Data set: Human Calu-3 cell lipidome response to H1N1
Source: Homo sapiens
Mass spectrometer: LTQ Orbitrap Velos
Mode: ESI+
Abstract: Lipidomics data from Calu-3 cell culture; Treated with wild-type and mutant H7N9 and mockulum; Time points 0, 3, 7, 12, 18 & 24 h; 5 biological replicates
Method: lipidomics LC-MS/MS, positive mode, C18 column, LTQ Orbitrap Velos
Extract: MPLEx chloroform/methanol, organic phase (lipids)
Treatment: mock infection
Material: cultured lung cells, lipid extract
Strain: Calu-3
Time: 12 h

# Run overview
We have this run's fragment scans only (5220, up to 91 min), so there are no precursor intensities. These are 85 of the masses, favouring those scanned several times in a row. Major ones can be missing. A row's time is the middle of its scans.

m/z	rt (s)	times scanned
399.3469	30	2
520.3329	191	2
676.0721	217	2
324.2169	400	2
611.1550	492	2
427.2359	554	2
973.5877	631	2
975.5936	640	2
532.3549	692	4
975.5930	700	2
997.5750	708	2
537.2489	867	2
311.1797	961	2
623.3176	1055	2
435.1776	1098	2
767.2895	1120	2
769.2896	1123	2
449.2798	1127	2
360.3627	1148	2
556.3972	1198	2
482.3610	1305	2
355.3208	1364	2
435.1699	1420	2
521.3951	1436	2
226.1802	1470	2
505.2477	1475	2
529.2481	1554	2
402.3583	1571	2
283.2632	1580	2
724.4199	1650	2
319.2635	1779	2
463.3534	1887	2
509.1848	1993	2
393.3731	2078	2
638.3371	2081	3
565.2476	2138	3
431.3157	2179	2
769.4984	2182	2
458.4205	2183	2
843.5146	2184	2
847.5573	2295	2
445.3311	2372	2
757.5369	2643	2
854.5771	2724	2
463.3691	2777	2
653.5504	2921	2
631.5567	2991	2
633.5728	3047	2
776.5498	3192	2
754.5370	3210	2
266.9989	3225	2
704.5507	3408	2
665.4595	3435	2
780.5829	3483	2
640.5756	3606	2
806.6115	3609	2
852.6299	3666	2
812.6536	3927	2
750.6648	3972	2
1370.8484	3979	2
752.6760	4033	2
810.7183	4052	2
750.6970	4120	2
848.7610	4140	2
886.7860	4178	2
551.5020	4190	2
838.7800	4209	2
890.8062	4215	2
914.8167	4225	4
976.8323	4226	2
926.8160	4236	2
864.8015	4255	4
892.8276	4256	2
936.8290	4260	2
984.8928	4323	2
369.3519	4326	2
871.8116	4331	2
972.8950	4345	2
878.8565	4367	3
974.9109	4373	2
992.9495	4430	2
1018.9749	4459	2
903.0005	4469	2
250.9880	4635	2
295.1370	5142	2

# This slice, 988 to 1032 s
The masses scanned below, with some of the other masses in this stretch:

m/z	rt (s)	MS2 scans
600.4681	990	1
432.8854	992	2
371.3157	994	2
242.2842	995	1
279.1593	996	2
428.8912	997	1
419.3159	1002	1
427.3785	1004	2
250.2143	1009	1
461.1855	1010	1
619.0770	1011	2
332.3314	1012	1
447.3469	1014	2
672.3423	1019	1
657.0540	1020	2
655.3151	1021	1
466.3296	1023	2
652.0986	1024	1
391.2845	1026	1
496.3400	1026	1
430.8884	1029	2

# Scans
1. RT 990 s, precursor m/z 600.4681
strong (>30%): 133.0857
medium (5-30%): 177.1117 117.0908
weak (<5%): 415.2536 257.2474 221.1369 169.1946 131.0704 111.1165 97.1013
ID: [M+NH4]+ of C30H62O10: Polidocanol, CCCCCCCCCCCCOCCOCCOCCOCCOCCOCCOCCOCCOCCO, or an isomer much like it. (p = 0.91).
Peaks: 117.0908 C6H13O2+; 133.0857 C6H13O3+; 177.1117 C8H17O4+

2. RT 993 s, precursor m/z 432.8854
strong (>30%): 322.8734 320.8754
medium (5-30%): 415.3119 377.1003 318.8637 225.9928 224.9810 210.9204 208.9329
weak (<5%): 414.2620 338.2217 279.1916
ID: Likely inorganic or metal-containing ion. This scan alone may not settle the call. (p = 0.78)

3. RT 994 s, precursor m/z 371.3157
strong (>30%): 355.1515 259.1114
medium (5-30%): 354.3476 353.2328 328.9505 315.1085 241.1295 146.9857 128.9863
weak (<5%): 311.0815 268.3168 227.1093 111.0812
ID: Ion formula C22H43O4+; adduct and structure open. This scan alone may not settle the call. Much of the strong signal is not assigned to this ion.

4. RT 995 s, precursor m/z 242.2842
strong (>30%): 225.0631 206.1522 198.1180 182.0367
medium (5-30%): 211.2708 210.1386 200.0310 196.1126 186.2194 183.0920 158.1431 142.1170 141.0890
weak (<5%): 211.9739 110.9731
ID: Ion formula C16H36N+; adduct and structure open.

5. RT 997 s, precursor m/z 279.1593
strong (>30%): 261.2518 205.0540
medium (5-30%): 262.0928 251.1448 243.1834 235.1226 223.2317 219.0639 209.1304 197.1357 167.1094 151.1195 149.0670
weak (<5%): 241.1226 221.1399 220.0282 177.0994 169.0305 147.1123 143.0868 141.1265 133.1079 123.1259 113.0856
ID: Ion formula C16H23O4+; adduct and structure open. This scan alone may not settle the call. Much of the strong signal is not assigned to this ion.

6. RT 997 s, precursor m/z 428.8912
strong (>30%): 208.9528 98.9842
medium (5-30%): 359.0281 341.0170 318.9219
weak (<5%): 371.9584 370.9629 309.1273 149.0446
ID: Ion formula C9H16Cl6O4P+; adduct and structure open.

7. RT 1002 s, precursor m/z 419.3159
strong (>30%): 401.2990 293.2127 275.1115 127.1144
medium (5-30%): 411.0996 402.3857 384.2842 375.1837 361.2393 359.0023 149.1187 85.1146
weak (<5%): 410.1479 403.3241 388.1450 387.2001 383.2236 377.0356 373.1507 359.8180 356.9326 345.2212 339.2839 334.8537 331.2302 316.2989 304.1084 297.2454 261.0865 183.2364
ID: Ion formula probably C26H43O4+. Much of the strong signal is not assigned to this ion.

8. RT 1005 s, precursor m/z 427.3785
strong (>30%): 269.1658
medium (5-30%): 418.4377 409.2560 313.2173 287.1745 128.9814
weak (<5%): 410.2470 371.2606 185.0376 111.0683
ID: Ion formula C26H51O4+; adduct and structure open. This scan alone may not settle the call. Much of the strong signal is not assigned to this ion.

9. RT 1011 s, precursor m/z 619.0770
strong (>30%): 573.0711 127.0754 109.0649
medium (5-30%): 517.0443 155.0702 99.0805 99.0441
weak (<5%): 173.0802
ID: Precursor loses CH2O2 to 573.0711. Ranked ion formulas (unconfirmed): C23H23O20+, score 0.77; C23H28BrN2O13+, score 0.09. If right, neutral C23H22O20, [M+H]+. If C23H23O20+: assigned product ions: 573.0711 C22H21O18+, 517.0443 C19H17O17+, 173.0802 C8H13O4+, 155.0702 C8H11O3+, 127.0754 C7H11O2+, 109.0649 C7H9O+, 99.0805 C6H11O+, 99.0441 C5H7O2+.

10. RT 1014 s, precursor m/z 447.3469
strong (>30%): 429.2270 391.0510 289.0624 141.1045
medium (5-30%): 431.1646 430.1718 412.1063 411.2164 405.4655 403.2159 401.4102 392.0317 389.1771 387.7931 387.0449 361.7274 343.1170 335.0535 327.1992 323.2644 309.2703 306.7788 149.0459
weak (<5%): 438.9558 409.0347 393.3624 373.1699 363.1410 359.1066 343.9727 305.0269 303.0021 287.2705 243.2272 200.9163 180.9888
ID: Ion formula probably C28H47O4+. Much of the strong signal is not assigned to this ion.

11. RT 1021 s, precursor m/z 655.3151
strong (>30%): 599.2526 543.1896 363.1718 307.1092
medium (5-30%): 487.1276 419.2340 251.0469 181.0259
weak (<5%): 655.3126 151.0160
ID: Precursor loses C4H8 to 599.2526. Ranked ion formulas (unconfirmed): C40H44N2NaO5+, score 0.38.

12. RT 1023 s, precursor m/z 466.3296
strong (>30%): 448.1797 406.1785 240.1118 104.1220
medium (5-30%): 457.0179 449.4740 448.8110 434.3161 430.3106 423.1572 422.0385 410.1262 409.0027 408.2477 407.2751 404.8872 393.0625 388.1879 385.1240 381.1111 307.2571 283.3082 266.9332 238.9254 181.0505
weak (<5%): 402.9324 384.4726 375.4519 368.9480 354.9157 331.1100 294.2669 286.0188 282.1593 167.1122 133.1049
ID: Ion formula C23H49NO6P+; adduct and structure open. This scan alone may not settle the call.

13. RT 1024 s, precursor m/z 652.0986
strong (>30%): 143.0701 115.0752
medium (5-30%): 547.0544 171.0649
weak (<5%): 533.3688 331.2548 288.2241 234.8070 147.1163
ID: Ranked ion formulas (unconfirmed): C23H26NO21+, score 0.65. If C23H26NO21+: assigned product ions: 547.0544 C20H19O18+, 171.0649 C8H11O4+, 143.0701 C7H11O3+, 115.0752 C6H11O2+.

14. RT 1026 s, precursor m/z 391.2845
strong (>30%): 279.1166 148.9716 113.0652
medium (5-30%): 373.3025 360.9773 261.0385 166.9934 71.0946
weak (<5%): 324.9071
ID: Ion formula probably C24H39O4+. This scan alone may not settle the call. Much of the strong signal is not assigned to this ion.

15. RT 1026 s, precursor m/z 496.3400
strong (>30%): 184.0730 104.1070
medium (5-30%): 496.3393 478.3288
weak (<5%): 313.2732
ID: Level 3: LPC 16:0 | C24H50NO7P | [M+H]+.
Peaks: 104.1070 C5H14NO+; 184.0730 C5H15NO4P+; 478.3288 C24H49NO6P+ (loss of H2O); 496.3393 C24H51NO7P+ precursor

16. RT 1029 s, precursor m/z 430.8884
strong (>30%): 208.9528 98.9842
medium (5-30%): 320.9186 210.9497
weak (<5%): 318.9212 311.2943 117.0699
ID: Likely inorganic or metal-containing ion. (p = 0.80)

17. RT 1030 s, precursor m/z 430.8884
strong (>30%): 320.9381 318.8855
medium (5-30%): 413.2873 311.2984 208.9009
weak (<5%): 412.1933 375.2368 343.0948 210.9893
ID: Likely inorganic or metal-containing ion. This scan alone may not settle the call. (p = 0.78)

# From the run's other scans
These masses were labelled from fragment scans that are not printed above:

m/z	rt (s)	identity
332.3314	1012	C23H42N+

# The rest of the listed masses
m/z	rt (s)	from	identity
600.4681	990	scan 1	Polidocanol or an isomer, C30H62O10 [M+NH4]+, usually a lab contaminant
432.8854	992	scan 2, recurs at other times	probably an inorganic or metal-containing ion (perhaps background, or a peak's tail)
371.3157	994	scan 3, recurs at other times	probably C22H43O4+ (the spectrum may be mixed) (perhaps background, or a peak's tail)
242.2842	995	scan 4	probably C16H36N+
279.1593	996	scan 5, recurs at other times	probably C16H23O4+ (the spectrum may be mixed) (perhaps background, or a peak's tail)
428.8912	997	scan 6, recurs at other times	probably C9H16Cl6O4P+ (perhaps background, or a peak's tail)
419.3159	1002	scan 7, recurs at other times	tentatively C26H43O4+ (the spectrum may be mixed) (perhaps background, or a peak's tail)
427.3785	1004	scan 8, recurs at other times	probably C26H51O4+ (the spectrum may be mixed) (perhaps background, or a peak's tail)
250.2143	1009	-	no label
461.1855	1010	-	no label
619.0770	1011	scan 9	no label
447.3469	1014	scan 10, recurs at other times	tentatively C28H47O4+ (the spectrum may be mixed) (perhaps background, or a peak's tail)
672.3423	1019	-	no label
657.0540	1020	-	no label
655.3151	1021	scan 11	no label
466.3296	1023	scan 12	probably C23H49NO6P+
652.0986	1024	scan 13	no label
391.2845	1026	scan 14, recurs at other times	tentatively C24H39O4+ (the spectrum may be mixed) (perhaps background, or a peak's tail)
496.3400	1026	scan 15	LPC 16:0, C24H50NO7P [M+H]+
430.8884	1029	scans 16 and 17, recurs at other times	probably an inorganic or metal-containing ion (perhaps background, or a peak's tail)